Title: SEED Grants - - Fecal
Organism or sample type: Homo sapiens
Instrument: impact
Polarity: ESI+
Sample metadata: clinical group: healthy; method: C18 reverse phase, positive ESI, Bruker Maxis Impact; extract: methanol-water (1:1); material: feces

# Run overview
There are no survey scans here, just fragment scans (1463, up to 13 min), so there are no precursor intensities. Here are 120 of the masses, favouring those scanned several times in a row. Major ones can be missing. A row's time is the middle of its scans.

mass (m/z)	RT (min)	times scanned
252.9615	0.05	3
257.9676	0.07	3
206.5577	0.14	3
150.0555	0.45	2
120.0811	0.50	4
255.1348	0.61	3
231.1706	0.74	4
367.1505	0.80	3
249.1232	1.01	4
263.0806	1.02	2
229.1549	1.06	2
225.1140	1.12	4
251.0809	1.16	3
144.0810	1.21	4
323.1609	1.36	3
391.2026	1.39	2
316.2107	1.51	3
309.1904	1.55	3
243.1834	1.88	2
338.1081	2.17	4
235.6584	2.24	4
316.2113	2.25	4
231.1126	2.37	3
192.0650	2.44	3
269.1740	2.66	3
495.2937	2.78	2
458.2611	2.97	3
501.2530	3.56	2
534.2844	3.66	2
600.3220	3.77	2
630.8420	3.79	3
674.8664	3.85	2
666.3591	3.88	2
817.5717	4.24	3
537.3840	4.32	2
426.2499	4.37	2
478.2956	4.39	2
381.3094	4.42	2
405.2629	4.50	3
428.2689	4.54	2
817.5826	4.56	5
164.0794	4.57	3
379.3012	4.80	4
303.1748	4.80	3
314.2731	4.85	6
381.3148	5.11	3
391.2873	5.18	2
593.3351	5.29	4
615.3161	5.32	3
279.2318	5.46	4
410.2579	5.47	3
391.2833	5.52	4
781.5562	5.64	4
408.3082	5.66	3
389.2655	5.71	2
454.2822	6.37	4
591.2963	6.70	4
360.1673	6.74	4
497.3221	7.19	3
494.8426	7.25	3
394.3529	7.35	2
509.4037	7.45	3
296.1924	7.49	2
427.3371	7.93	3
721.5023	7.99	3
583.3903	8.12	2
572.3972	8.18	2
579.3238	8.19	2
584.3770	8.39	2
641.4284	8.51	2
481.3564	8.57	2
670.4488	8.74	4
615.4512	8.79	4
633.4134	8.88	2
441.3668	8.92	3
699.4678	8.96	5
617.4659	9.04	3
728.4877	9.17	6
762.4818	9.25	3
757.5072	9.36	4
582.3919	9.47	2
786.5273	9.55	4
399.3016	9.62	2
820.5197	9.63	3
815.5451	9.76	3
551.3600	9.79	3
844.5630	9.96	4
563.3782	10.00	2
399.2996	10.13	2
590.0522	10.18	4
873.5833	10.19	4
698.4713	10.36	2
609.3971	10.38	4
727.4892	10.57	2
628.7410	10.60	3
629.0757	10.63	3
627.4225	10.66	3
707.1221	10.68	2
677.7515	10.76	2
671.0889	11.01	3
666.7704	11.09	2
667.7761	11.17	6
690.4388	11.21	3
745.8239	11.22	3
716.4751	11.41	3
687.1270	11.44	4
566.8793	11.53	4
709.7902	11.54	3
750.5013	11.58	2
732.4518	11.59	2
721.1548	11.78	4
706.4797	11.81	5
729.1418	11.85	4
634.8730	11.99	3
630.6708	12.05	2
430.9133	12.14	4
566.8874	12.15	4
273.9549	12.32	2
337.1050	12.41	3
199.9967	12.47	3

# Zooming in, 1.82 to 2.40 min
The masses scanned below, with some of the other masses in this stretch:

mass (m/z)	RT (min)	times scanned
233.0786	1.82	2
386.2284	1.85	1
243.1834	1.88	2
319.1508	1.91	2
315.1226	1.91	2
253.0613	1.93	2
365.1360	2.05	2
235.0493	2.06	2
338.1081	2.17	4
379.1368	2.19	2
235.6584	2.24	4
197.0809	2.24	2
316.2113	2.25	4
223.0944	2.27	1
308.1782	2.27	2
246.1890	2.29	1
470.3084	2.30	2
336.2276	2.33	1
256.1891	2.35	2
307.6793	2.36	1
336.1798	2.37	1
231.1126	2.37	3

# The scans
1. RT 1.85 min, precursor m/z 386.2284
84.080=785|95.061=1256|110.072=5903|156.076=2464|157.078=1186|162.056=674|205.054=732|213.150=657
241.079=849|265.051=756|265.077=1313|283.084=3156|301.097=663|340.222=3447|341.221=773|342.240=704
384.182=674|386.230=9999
Mass differences fit CO2 to 342.240, CH2O2 to 340.222. Small ions: 84.080 C5H10N+.

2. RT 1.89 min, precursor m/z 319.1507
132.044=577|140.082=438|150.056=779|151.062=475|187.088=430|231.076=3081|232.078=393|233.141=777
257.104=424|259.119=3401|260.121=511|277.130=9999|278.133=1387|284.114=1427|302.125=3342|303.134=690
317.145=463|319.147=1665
Ion formula probably C14H19N6O3+. Confidence 0.77.
Fragment ions: 302.125 = C14H16N5O3+ (NH3 lost); 284.114 = C14H14N5O2+ (H2O + NH3 lost); 277.130 = C13H17N4O3+ (CH2N2 lost); 259.119 = C13H15N4O2+ (CH4N2O lost); 257.104 = C13H13N4O2+ (CH6N2O lost); 233.141 = C12H17N4O+ (C2H2N2O2 lost); 231.076 = C12H11N2O3+ (C2H8N4 lost); 187.088 = C11H11N2O+; 151.062 = C6H7N4O+; 150.056 = C8H8NO2+; 140.082 = C6H10N3O+; 132.044 = C8H6NO+

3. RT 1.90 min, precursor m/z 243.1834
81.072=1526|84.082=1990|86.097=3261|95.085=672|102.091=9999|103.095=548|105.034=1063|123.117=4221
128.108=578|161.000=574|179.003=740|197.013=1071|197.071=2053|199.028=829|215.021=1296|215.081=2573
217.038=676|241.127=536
Small ions: 86.097 C5H12N+, 84.082 C5H10N+.

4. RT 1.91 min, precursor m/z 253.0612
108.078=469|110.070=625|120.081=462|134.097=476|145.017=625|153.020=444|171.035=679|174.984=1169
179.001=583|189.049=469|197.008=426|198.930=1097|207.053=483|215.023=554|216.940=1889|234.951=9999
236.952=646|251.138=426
Probably not a sample metabolite as such: iron adduct ion, FeC8H18N2O2Na+. Confidence 0.56.

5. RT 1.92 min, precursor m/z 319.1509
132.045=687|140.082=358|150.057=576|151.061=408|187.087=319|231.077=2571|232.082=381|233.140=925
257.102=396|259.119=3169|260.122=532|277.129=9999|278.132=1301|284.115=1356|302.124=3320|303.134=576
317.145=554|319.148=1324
Reads as metal adduct ion. Confidence 0.59.

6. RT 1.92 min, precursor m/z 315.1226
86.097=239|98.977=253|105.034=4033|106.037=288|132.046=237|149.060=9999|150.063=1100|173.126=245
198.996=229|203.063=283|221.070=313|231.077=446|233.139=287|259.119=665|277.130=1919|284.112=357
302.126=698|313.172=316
[M+H]+ of C18H18O5; best candidate, uncertain: Diethylene glycol dibenzoate, O=C(OCCOCCOC(=O)c1ccccc1)c1ccccc1. This scan alone may not settle the call. Confidence 0.55.
Fragment ions: 149.060 = C9H9O2+; 105.034 = C7H5O+
Ranked candidates for C18H18O5 [M+H]+: Diethylene glycol dibenzoate, O=C(OCCOCCOC(=O)c1ccccc1)c1ccccc1 (55%); something else (45%)

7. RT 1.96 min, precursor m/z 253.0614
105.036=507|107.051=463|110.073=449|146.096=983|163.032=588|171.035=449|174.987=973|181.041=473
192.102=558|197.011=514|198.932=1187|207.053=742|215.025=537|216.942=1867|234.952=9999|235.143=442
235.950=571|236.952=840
Probably not a sample metabolite as such: iron adduct ion, FeC8H18N2O2Na+. Confidence 0.56.

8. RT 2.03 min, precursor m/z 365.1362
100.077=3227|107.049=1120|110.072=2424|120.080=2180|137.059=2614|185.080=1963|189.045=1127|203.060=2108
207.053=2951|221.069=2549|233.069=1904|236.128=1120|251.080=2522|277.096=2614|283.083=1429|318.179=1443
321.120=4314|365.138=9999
Candidate ion formulas, none certain: C17H21N2O7+, score 0.31.

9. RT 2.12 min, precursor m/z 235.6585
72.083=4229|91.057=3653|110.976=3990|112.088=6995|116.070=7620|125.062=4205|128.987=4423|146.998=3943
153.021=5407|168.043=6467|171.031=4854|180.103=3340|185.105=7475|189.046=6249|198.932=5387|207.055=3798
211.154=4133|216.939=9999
Unknown.

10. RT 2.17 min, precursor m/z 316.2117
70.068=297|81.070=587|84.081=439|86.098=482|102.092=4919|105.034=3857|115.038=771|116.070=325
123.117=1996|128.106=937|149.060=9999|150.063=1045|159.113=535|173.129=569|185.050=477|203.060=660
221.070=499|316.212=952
C16H30NO5+; most likely C16H29NO5 as [M+H]+. No structure assigned. This scan alone may not settle the call. Confidence 0.76.
Fragment ions: 316.212 = C16H30NO5+ (precursor); 149.060 = C9H9O2+; 128.106 = C7H14NO+; 123.117 = C9H15+; 115.038 = C5H7O3+; 105.034 = C7H5O+; 102.092 = C5H12NO+; 86.098 = C5H12N+; 84.081 = C5H10N+; 81.070 = C6H9+

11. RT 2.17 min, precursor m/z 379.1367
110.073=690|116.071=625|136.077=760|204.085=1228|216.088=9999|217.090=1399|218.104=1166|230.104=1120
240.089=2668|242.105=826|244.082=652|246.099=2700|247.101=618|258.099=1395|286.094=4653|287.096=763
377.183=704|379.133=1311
C15H19N6O6+; most likely C15H18N6O6 as [M+H]+. No structure assigned. Confidence 0.87.
Fragment ions: 286.094 = C13H12N5O3+ (C2H7NO3 lost); 136.077 = C8H10NO+; 116.071 = C5H10NO2+
Ranked candidates for C15H18N6O6 [M+H]+: COC(=O)NC(C(=O)O)C(O)Cc1c(C)nc2n(C)c3nc[nH]c3c(=O)n12 (in silico) (22%); something else (78%)

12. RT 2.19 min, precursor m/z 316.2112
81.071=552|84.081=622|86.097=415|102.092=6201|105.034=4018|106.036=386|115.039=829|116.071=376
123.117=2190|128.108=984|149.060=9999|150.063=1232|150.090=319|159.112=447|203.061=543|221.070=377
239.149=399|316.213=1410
C16H30NO5+; most likely C16H29NO5 as [M+H]+. No structure assigned. This scan alone may not settle the call. Confidence 0.78.
Fragment ions: 316.213 = C16H30NO5+ (precursor); 149.060 = C9H9O2+; 128.108 = C7H14NO+; 123.117 = C9H15+; 115.039 = C5H7O3+; 105.034 = C7H5O+; 102.092 = C5H12NO+; 86.097 = C5H12N+; 84.081 = C5H10N+; 81.071 = C6H9+
Ranked candidates for C16H29NO5 [M+H]+: COC(=O)CCC(=O)OCCN1C(C)(C)CC(O)CC1(C)C (9%); CC1(C)CC(OC(=O)CCCC(=O)O)CC(C)(C)N1CCO (in silico) (3%); something else (88%)

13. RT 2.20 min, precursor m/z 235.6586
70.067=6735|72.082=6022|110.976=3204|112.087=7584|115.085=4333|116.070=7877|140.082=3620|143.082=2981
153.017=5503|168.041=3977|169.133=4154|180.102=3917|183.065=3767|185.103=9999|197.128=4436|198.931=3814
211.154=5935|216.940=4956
Not annotated.

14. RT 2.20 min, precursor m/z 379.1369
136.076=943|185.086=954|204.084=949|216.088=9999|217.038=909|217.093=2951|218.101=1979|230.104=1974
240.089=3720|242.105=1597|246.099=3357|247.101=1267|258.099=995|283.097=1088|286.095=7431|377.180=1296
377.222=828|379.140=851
C15H19N6O6+; most likely C15H18N6O6 as [M+H]+. No structure assigned. Confidence 0.85.
Fragment ions: 379.140 = C15H19N6O6+ (precursor); 286.095 = C13H12N5O3+ (C2H7NO3 lost); 136.076 = C8H10NO+
Ranked candidates for C15H18N6O6 [M+H]+: COC(=O)NC(C(=O)O)C(O)Cc1c(C)nc2n(C)c3nc[nH]c3c(=O)n12 (in silico) (22%); something else (78%)

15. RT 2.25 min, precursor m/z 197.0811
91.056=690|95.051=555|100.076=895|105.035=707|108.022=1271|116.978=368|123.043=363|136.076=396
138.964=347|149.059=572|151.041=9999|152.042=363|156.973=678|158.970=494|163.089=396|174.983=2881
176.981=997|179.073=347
Ion formula probably C10H13O4+. Confidence 0.64.
Fragment ions: 151.041 = C8H7O3+ (C2H6O lost); 149.059 = C9H9O2+ (CH4O2 lost); 105.035 = C7H5O+ (C3H8O3 lost); 95.051 = C6H7O+; 91.056 = C7H7+
Ranked candidates for C10H12O4 [M+H]+: Ethyl vanillate, CCOC(=O)c1ccc(O)c(OC)c1 (29%); something else (71%)

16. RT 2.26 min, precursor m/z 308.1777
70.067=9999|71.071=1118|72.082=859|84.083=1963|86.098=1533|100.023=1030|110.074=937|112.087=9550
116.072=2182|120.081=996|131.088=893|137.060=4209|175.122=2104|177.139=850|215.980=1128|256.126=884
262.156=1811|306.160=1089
Small ions: 116.072 C5H10NO2+, 86.098 C5H12N+, 84.083 C5H10N+, 72.082 C4H10N+, 70.067 C4H8N+.

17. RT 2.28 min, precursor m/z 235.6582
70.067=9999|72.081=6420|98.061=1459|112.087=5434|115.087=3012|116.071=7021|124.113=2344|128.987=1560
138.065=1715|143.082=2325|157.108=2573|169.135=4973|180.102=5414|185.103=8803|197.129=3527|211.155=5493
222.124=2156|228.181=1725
Not annotated.

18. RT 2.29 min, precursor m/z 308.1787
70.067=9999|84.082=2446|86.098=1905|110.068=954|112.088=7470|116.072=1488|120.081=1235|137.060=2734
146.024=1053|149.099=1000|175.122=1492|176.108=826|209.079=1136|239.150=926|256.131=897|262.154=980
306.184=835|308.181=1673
Small ions: 116.072 C5H10NO2+, 86.098 C5H12N+, 84.082 C5H10N+, 70.067 C4H8N+. Candidate ion formulas, none certain: C16H26N3OS+, score 0.15.

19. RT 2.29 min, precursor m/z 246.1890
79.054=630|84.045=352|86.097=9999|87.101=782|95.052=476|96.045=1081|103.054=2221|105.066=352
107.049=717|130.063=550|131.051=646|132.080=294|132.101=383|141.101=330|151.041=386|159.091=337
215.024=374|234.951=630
Small ions: 86.097 C5H12N+. Candidate ion formulas, none certain: C13H28NOS+, score 0.24.

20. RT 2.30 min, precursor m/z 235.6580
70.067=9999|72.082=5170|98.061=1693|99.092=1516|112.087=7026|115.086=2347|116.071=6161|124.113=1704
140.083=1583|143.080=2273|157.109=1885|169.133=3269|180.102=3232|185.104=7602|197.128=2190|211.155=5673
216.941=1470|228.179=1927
Unknown.

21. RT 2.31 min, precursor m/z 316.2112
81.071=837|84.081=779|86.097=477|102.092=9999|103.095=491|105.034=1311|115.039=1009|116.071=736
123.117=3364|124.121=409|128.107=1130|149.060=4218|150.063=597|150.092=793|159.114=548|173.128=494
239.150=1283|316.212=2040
C16H30NO5+; most likely C16H29NO5 as [M+H]+. No structure assigned. Confidence 0.86.
Fragment ions: 316.212 = C16H30NO5+ (precursor); 150.092 = C9H12NO+; 149.060 = C9H9O2+; 128.107 = C7H14NO+; 123.117 = C9H15+; 116.071 = C5H10NO2+; 115.039 = C5H7O3+; 105.034 = C7H5O+; 102.092 = C5H12NO+; 86.097 = C5H12N+; 84.081 = C5H10N+; 81.071 = C6H9+
Ranked candidates for C16H29NO5 [M+H]+: COC(=O)CCC(=O)OCCN1C(C)(C)CC(O)CC1(C)C (21%); COC(=O)CCC(=O)OC1CC(C)(C)N(CCO)C(C)(C)C1 (in silico) (6%); something else (73%)

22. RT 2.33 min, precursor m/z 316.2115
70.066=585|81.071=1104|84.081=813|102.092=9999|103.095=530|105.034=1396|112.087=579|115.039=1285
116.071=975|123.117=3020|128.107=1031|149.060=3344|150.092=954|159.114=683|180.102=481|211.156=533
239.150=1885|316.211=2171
C16H30NO5+; most likely C16H29NO5 as [M+H]+. No structure assigned. Confidence 0.86.
Fragment ions: 316.211 = C16H30NO5+ (precursor); 150.092 = C9H12NO+; 149.060 = C9H9O2+; 128.107 = C7H14NO+; 123.117 = C9H15+; 116.071 = C5H10NO2+; 115.039 = C5H7O3+; 105.034 = C7H5O+; 102.092 = C5H12NO+; 84.081 = C5H10N+; 81.071 = C6H9+; 70.066 = C4H8N+
Ranked candidates for C16H29NO5 [M+H]+: COC(=O)CCC(=O)OCCN1C(C)(C)CC(O)CC1(C)C (21%); COC(=O)CCC(=O)OC1CC(C)(C)N(CCO)C(C)(C)C1 (in silico) (6%); something else (73%)

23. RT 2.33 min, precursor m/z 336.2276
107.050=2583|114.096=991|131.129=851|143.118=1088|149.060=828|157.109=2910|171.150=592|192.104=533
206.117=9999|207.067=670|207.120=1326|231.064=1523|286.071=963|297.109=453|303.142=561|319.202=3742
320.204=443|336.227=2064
Mass differences fit NH3 to 319.202. Candidate ion formulas, none certain: C18H30N3O3+, score 0.90. Top candidate: [M+H]+ of C18H29N3O3. If C18H30N3O3+: fragment formulas: 319.202 C18H27N2O3+, 206.117 C12H16NO2+, 192.104 C11H14NO2+, 171.150 C9H19N2O+, 149.060 C9H9O2+, 143.118 C7H15N2O+, 107.050 C7H7O+.

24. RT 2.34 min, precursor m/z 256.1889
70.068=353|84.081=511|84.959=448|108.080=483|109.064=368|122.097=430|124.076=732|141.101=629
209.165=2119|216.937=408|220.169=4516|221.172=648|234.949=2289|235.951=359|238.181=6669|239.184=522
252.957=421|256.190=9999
Mass differences fit H2O to 238.181, 2 H2O to 220.169. Small ions: 84.081 C5H10N+.

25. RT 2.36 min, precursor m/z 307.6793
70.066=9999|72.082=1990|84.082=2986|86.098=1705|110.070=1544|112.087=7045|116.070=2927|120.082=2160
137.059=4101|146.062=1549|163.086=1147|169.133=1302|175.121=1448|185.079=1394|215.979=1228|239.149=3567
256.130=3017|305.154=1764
Small ions: 86.098 C5H12N+, 84.082 C5H10N+, 72.082 C4H10N+, 70.066 C4H8N+.

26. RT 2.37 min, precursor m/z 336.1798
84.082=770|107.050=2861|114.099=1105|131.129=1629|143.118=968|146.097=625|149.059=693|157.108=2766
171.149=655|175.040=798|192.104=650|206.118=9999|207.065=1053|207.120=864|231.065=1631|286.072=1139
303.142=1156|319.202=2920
Ion formula probably C18H26NO5+. The call may need more than this one scan. Confidence 0.52.
Fragment ions: 207.065 = C11H11O4+; 206.118 = C12H16NO2+; 192.104 = C11H14NO2+; 175.040 = C10H7O3+; 149.059 = C9H9O2+; 146.097 = C10H12N+; 107.050 = C7H7O+; 84.082 = C5H10N+

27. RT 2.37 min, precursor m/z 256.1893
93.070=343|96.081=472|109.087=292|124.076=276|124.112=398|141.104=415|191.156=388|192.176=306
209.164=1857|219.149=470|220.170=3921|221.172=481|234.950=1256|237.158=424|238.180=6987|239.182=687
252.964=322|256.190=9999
C14H26NO3+; most likely C14H25NO3 as [M+H]+. No structure assigned. Confidence 0.88.
Fragment ions: 256.190 = C14H26NO3+ (precursor); 238.180 = C14H24NO2+ (H2O lost); 220.170 = C14H22NO+ (2 H2O lost); 192.176 = C13H22N+ (CH2O2 + H2O lost); 124.112 = C8H14N+; 96.081 = C6H10N+; 93.070 = C7H9+

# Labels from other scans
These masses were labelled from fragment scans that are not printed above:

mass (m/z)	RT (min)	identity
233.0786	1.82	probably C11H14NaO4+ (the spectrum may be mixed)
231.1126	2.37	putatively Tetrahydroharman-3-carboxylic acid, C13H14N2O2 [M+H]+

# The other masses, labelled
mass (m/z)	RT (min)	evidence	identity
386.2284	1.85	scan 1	not assigned
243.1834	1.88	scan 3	not assigned
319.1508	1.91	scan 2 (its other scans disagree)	tentatively C14H19N6O3+
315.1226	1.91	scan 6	tentatively Diethylene glycol dibenzoate, C18H18O5 [M+H]+, usually a lab contaminant
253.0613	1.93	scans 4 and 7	probably an iron adduct ion
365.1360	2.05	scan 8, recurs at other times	not assigned (perhaps background, or a peak's tail)
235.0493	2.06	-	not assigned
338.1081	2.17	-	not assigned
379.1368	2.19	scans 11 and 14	probably C15H18N6O6 [M+H]+
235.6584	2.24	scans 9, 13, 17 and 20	not assigned
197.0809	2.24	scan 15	tentatively C10H13O4+
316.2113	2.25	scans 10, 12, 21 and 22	probably C16H29NO5 [M+H]+
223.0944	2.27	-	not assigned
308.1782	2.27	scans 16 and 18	not assigned
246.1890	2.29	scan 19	not assigned
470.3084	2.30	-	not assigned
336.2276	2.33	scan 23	not assigned
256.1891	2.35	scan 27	probably C14H25NO3 [M+H]+
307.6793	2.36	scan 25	not assigned
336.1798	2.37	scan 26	tentatively C18H26NO5+